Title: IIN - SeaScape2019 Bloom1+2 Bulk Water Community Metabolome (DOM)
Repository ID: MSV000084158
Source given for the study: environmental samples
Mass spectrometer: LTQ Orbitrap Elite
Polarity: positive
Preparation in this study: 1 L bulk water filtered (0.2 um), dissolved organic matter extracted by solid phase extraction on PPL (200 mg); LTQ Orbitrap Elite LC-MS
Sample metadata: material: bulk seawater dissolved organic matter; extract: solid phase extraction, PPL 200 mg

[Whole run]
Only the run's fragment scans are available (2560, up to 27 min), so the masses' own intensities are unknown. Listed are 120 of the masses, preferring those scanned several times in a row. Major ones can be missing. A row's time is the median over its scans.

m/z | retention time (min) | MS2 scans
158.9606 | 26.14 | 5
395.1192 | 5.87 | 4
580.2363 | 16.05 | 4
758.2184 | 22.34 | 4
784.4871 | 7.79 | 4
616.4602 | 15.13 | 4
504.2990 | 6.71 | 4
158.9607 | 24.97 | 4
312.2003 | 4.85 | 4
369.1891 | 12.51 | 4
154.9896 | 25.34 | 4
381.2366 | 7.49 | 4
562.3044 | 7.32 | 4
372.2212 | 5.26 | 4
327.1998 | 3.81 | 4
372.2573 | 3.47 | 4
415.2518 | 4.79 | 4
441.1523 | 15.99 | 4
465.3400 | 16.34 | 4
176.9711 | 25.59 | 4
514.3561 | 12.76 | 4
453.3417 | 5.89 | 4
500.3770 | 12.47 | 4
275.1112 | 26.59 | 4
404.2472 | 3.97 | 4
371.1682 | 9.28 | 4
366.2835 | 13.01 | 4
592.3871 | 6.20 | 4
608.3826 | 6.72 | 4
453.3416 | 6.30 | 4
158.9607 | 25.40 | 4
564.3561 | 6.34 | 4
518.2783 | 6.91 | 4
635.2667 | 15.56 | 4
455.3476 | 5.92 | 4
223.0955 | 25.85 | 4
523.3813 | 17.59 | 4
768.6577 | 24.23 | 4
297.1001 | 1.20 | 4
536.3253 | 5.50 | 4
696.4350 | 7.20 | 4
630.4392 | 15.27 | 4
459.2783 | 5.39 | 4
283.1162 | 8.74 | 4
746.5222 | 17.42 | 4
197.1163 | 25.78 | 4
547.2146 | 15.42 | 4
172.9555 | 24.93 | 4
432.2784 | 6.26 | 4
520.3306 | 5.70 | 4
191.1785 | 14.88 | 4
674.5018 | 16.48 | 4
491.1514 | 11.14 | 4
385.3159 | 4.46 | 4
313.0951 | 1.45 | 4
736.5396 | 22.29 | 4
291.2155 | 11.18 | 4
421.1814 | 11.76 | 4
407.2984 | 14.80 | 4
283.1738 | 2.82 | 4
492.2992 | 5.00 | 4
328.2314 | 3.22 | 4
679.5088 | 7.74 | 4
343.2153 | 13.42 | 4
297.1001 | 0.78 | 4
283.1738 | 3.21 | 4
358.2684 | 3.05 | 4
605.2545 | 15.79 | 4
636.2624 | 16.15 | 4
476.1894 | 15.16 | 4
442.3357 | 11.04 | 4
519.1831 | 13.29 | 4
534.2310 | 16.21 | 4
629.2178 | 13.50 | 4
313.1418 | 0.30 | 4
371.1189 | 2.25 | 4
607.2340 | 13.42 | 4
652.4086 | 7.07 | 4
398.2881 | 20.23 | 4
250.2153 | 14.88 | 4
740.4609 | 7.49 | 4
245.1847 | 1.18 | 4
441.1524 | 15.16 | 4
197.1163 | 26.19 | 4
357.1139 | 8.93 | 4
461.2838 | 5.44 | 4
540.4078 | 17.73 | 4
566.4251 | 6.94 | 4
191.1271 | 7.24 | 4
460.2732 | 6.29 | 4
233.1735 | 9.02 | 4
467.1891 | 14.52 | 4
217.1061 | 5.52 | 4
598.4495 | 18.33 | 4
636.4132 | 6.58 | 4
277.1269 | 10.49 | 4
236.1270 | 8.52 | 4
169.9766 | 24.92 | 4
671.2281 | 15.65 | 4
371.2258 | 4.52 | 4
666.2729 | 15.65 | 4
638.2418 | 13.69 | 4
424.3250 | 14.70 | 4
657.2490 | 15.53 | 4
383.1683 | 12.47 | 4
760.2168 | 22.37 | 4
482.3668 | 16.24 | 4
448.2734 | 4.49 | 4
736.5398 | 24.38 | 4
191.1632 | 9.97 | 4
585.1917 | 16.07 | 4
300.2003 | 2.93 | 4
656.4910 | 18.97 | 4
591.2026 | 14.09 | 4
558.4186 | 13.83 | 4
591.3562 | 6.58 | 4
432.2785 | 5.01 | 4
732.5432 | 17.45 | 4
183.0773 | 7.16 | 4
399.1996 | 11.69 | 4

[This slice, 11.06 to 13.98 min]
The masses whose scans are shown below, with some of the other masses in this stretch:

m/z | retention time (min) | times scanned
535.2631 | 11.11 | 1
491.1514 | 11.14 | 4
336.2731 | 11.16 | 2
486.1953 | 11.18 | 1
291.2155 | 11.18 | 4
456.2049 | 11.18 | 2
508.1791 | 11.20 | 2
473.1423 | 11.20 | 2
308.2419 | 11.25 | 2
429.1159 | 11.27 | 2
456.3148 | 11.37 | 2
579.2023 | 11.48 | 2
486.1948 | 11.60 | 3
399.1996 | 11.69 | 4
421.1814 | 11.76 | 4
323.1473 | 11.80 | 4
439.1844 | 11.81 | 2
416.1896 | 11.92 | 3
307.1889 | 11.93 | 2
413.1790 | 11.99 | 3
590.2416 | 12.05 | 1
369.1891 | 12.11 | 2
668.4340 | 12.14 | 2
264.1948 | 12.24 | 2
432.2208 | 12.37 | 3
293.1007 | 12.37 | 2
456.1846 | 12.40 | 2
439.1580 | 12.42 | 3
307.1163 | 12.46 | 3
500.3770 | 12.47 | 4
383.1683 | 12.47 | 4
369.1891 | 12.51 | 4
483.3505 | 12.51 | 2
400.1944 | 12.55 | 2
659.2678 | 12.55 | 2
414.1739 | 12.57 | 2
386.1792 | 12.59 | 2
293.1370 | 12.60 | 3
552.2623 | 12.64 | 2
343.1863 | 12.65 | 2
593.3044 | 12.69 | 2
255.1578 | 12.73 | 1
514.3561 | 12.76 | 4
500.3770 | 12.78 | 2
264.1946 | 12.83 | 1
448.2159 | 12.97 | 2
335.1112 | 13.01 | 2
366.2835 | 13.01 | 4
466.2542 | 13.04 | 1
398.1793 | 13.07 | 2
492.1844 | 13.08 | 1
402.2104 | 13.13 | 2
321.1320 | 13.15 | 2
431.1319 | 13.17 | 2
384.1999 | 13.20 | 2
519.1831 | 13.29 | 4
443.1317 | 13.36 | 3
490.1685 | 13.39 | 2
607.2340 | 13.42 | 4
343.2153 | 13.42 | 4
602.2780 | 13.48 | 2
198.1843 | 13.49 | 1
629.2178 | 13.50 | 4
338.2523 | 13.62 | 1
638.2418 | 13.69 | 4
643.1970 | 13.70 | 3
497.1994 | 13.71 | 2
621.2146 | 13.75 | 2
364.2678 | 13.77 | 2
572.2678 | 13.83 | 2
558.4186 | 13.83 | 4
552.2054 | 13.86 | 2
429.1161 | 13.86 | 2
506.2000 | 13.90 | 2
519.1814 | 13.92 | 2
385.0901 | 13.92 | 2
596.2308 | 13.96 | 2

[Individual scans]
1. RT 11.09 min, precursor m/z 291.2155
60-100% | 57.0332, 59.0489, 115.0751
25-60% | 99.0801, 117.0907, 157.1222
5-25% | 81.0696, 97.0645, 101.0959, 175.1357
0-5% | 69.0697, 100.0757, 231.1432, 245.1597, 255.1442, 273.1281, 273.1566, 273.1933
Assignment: [M+H]+ of C15H30O5; a weak lead is C=CCOCC(C)OCC(C)OCC(C)OCC(C)O or something close to it. (p = 0.51).
Candidates for C15H30O5 [M+H]+, with the chance of each:
  C=CCOCC(C)OCC(C)OCC(C)OCC(C)O, p=0.40
  2-[2-[2-(2-prop-2-enoxypropoxy)propoxy]propoxy]propan-1-ol, C=CCOC(C)COC(C)COC(C)COC(C)CO, p=0.18
  other, p=0.42

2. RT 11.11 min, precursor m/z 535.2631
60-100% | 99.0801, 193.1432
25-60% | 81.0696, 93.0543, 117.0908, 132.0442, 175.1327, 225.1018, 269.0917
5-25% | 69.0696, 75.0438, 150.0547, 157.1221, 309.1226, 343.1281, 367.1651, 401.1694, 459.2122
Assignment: Likely formula C27H38N2O9 ([M+H]+, ion C27H39N2O9+). (p = 0.76)

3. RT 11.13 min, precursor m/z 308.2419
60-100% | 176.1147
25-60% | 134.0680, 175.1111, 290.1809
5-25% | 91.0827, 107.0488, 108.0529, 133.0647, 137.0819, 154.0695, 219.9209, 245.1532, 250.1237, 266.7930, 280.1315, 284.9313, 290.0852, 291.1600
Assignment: By mass alone: 107.0488 C7H7O+.

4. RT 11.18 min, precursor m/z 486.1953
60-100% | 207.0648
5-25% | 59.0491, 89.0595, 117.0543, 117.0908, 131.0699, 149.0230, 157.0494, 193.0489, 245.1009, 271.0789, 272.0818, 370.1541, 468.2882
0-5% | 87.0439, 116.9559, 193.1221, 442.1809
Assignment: Likely formula C22H28O11 ([M+NH4]+, ion C22H32NO11+). (p = 0.72)

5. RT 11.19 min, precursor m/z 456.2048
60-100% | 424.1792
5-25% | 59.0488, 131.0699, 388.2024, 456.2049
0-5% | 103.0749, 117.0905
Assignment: Mass differences fit CH4O to 424.1792. By mass alone: 131.0699 C6H11O3+, 59.0488 C3H7O+.

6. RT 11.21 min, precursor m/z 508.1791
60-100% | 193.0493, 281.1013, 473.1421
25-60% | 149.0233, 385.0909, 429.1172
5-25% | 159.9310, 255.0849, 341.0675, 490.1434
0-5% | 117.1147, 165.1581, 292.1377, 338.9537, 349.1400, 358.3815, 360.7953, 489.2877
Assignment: [M+NH4]+ of C24H26O11; a weak lead is O=C(OCCO)c1ccc(C(=O)OCCOC(=O)c2ccc(C(=O)OCCOCCO)cc2)cc1 or something close to it. (p = 0.51).
Candidates for C24H26O11 [M+NH4]+, with the chance of each:
  O=C(OCCO)c1ccc(C(=O)OCCOC(=O)c2ccc(C(=O)OCCOCCO)cc2)cc1, p=0.13
  other, p=0.87

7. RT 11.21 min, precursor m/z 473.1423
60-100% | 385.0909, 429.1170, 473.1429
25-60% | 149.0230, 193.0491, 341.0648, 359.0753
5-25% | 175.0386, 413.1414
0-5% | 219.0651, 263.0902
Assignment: Comes out with scan 6, and the two masses fit one molecule, C24H26O11, as [M+NH4]+ there and [M+H-H2O]+ here. From this scan alone: [M+H]+ of C24H24O10; a weak lead is O=C1OCCOCCOC(=O)c2cccc(c2)C(=O)OCCOCCOC(=O)c2cccc1c2 or something close to it. (p = 0.52)

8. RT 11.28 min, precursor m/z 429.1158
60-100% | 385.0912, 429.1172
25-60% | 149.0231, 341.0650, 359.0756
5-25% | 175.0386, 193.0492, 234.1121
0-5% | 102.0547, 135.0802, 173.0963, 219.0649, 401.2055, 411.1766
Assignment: Likely formula C22H20O9 ([M+H]+, ion C22H21O9+). (p = 0.84). Likely class: Carboxylic acids and derivatives.
Candidates for C22H20O9 [M+H]+, with the chance of each:
  O=C1OCCOCCOC(=O)c2cccc(c2)C(=O)OCCOC(=O)c2cccc1c2, p=0.27
  O=C1OCCOCCOC(=O)c2ccc(cc2)C(=O)OCCOC(=O)c2ccc1cc2, p=0.27
  other, p=0.46

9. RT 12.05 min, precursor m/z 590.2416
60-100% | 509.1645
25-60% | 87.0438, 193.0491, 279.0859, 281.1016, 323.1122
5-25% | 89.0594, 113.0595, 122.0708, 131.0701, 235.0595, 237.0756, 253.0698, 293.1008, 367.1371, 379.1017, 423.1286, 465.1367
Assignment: Tentative composition C26H40NO14+. (p = 0.58)

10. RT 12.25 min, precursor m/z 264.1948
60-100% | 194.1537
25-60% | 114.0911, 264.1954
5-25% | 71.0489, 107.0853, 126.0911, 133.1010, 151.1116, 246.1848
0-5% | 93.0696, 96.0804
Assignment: Ion formula C16H26NO2+; adduct and structure open. (p = 1.00)

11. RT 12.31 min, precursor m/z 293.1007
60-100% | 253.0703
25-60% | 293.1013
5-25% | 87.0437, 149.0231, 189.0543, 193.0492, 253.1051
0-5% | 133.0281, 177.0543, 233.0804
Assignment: Ion formula C15H17O6+; adduct and structure open. (p = 0.98)

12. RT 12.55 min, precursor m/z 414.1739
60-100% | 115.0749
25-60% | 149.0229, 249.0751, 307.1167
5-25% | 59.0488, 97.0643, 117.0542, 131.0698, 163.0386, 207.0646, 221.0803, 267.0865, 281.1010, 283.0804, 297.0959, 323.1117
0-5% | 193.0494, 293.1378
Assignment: Likely formula C19H24O9 ([M+NH4]+, ion C19H28NO9+). (p = 0.94) Likely class: Benzene and substituted derivatives.

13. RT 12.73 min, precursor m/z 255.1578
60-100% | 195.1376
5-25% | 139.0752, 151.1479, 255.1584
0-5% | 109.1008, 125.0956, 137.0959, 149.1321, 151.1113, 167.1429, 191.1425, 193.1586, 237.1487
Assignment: Likely formula C14H22O4 ([M+H]+, ion C14H23O4+). (p = 0.90)

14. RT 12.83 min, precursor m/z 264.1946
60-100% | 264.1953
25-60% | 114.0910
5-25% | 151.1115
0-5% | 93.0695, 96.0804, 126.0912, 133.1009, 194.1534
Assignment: Ion formula C16H26NO2+; adduct and structure open. (p = 1.00)

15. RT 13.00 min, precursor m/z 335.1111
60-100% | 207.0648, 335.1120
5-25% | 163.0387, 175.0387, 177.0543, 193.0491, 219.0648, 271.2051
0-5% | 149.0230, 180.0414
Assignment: Ion formula C17H19O7+; adduct and structure open. (p = 0.99)

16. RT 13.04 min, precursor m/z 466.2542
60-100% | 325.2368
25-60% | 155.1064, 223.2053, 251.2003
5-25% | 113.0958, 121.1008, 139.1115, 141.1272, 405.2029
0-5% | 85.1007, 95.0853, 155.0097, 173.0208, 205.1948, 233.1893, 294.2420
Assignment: Ion formula C21H41NO8P+; adduct and structure open. (p = 0.99)

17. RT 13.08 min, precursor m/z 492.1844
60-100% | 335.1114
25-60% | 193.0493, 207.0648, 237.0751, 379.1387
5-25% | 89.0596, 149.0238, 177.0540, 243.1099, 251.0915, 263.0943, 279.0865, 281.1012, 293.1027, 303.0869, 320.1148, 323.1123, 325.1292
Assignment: By mass alone: 89.0596 C4H9O2+.

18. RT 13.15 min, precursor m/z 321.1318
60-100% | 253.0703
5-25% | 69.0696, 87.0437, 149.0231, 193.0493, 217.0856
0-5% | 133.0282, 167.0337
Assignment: Ion formula C17H21O6+; adduct and structure open. (p = 1.00)

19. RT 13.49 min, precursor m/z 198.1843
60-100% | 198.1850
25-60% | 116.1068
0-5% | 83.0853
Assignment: Likely formula C12H23NO ([M+H]+, ion C12H24NO+). (p = 0.99).
Candidates for C12H23NO [M+H]+, with the chance of each:
  N-cyclohexylhexanamide, CCCCCC(=O)NC1CCCCC1, p=0.25
  other, p=0.75

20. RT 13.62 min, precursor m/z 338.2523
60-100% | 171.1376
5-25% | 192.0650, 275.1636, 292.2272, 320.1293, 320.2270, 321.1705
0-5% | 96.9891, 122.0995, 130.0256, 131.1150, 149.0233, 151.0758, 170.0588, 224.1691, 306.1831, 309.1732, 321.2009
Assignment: Likely formula C16H32O6 ([M+NH4]+, ion C16H36NO6+). (p = 0.96). Likely class: Fatty Acyls.
Candidates for C16H32O6 [M+NH4]+, with the chance of each:
  2-[2-[2-(2-hydroxyethoxy)ethoxy]ethoxy]ethyl octanoate, CCCCCCCC(=O)OCCOCCOCCOCCO, p=0.15
  other, p=0.85

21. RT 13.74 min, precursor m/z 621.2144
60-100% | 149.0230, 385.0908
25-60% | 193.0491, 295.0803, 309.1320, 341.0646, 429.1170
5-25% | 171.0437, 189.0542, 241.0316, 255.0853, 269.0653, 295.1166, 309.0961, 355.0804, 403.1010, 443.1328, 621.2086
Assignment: Tentative composition C30H37O14+. (p = 0.67)

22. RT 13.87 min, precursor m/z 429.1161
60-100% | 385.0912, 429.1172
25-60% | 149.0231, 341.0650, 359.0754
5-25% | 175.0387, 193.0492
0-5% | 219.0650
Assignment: Ion formula C22H21O9+; adduct and structure open. (p = 0.99) Likely class: Carboxylic acids and derivatives. May be an in-source fragment.

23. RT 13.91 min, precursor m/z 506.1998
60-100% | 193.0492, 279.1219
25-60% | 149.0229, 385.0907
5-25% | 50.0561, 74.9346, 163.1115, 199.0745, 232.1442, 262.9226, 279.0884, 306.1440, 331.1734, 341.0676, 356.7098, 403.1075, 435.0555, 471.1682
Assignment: Likely formula C25H28O10 ([M+NH4]+, ion C25H32NO10+). (p = 0.91)

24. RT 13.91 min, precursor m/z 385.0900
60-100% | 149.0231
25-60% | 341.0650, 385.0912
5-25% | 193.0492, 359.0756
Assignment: Ion formula C20H17O8+; adduct and structure open. May be an in-source fragment. (p = 0.97)

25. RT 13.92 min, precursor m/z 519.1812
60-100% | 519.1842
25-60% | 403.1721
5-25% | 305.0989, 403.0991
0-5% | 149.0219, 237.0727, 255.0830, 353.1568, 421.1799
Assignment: Likely formula C24H32O11 ([M+Na]+, ion C24H32NaO11+). (p = 0.98)

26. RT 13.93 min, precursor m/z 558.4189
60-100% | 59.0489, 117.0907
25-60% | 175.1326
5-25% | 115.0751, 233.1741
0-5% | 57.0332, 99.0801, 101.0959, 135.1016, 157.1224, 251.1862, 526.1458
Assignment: [M+NH4]+ of C27H56O10: PPG (9), CC(O)COC(C)COC(C)COC(C)COC(C)COC(C)COC(C)COC(C)COC(C)CO. (p = 0.96).
Candidates for C27H56O10 [M+NH4]+, with the chance of each:
  PPG (9), CC(O)COC(C)COC(C)COC(C)COC(C)COC(C)COC(C)COC(C)COC(C)CO, p=0.96
  other, p=0.04

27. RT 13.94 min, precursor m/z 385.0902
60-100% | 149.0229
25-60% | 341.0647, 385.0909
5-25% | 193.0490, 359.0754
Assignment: Ion formula C20H17O8+; adduct and structure open. (p = 0.97)

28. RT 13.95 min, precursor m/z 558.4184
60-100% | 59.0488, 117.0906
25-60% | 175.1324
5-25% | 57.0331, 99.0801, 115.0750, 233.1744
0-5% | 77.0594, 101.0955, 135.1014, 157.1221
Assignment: [M+NH4]+ of C27H56O10: PPG (9), CC(O)COC(C)COC(C)COC(C)COC(C)COC(C)COC(C)COC(C)COC(C)CO. (p = 0.96).
Candidates for C27H56O10 [M+NH4]+, with the chance of each:
  PPG (9), CC(O)COC(C)COC(C)COC(C)COC(C)COC(C)COC(C)COC(C)COC(C)CO, p=0.96
  other, p=0.04

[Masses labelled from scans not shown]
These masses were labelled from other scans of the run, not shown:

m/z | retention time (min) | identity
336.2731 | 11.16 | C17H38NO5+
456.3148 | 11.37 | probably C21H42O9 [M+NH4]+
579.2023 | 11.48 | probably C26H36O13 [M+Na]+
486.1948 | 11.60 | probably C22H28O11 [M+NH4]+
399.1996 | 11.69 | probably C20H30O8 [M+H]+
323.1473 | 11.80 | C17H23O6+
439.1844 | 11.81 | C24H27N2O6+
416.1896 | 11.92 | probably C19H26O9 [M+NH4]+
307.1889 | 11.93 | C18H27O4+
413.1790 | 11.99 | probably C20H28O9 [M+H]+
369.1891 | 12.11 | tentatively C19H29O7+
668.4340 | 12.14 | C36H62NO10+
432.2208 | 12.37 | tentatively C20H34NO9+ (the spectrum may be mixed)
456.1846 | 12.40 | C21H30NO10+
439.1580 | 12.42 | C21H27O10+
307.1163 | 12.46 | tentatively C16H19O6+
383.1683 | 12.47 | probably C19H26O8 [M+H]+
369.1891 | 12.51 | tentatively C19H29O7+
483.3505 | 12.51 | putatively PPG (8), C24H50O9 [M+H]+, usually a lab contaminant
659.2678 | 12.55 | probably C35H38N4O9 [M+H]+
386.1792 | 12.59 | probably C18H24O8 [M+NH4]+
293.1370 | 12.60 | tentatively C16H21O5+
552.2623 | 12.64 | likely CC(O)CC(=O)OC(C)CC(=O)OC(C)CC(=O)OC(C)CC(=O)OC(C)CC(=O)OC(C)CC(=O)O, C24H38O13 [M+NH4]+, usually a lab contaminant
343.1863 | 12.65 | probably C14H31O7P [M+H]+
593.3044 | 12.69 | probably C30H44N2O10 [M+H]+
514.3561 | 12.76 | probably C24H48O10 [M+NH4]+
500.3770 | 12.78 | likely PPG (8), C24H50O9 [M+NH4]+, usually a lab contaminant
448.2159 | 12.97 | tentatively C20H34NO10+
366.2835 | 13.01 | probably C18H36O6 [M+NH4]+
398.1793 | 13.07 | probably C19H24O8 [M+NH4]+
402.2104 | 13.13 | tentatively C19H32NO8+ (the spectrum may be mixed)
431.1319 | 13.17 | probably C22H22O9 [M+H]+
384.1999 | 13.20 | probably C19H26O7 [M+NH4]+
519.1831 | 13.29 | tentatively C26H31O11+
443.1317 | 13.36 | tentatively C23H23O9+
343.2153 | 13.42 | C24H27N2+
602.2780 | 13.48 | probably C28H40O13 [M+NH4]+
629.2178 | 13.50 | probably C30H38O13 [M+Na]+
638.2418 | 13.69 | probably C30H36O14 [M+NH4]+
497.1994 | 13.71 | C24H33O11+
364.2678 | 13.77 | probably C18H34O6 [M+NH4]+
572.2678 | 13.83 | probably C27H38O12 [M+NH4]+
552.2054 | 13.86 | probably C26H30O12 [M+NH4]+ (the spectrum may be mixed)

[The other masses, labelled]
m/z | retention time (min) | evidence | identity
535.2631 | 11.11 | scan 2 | probably C27H38N2O9 [M+H]+
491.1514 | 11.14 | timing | probably [M+Na]+ of the molecule that gives 486.1953 (C22H28O11)
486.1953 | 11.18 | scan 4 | probably C22H28O11 [M+NH4]+
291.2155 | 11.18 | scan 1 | tentatively C=CCOCC(C)OCC(C)OCC(C)OCC(C)O or an isomer, C15H30O5 [M+H]+, usually a lab contaminant
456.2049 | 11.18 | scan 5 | not assigned
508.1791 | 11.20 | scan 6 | tentatively O=C(OCCO)c1ccc(C(=O)OCCOC(=O)c2ccc(C(=O)OCCOCCO)cc2)cc1 or an isomer, C24H26O11 [M+NH4]+, usually a lab contaminant
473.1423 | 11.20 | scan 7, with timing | tentatively O=C1OCCOCCOC(=O)c2cccc(c2)C(=O)OCCOCCOC(=O)c2cccc1c2 or an isomer, C24H24O10 [M+H]+, usually a lab contaminant, though it may just be [M+H-H2O]+ of the molecule that gives 508.1791 (C24H26O11), usually a lab contaminant
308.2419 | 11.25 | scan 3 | not assigned
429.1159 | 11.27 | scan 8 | probably C22H20O9 [M+H]+
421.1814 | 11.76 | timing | probably [M+Na]+ of the molecule that gives 399.1996 (C20H30O8)
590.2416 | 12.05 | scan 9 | tentatively C26H40NO14+
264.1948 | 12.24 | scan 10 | C16H26NO2+
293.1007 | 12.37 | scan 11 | C15H17O6+
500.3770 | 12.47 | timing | probably [M+NH4]+ of the molecule that gives 483.3505 (putatively PPG (8)), usually a lab contaminant
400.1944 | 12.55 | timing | probably [M+NH4]+ of the molecule that gives 383.1683 (C19H26O8)
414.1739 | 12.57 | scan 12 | probably C19H24O9 [M+NH4]+
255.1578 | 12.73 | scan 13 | probably C14H22O4 [M+H]+
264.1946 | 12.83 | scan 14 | C16H26NO2+
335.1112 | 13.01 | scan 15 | C17H19O7+
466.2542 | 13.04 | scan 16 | C21H41NO8P+
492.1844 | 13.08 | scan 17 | not assigned
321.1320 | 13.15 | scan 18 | C17H21O6+
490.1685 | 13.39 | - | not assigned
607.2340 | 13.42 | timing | probably [M+Na]+ of the molecule that gives 602.2780 (C28H40O13)
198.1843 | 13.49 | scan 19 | probably C12H23NO [M+H]+
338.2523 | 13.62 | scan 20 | probably C16H32O6 [M+NH4]+
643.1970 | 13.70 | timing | probably [M+Na]+ of the molecule that gives 638.2418 (C30H36O14)
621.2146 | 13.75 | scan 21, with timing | probably [M+H]+ of the molecule that gives 638.2418 (C30H36O14)
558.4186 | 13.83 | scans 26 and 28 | PPG (9), C27H56O10 [M+NH4]+, usually a lab contaminant
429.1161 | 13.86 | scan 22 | C22H21O9+
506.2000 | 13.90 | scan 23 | probably C25H28O10 [M+NH4]+
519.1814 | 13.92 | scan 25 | probably C24H32O11 [M+Na]+
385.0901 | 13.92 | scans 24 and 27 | C20H17O8+
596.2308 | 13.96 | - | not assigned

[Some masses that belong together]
- At 11.18 min, 2 masses probably come from one molecule, C22H28O11: 486.1953 [M+NH4]+ and 491.1514 [M+Na]+.
- At 11.69 min, 2 masses probably come from one molecule, C20H30O8: 399.1996 [M+H]+ and 421.1814 [M+Na]+.
- At 12.47 min, 2 masses probably come from one molecule, C19H26O8: 383.1683 [M+H]+ and 400.1944 [M+NH4]+.
- At 12.51 min, 2 masses probably come from one molecule, putatively PPG (8) (C24H50O9), usually a lab contaminant: 483.3505 [M+H]+ and 500.3770 [M+NH4]+.
- At 13.48 min, 2 masses probably come from one molecule, C28H40O13: 602.2780 [M+NH4]+ and 607.2340 [M+Na]+.
- At 13.69 min, 3 masses probably come from one molecule, C30H36O14: 638.2418 [M+NH4]+, 621.2146 [M+H]+ and 643.1970 [M+Na]+.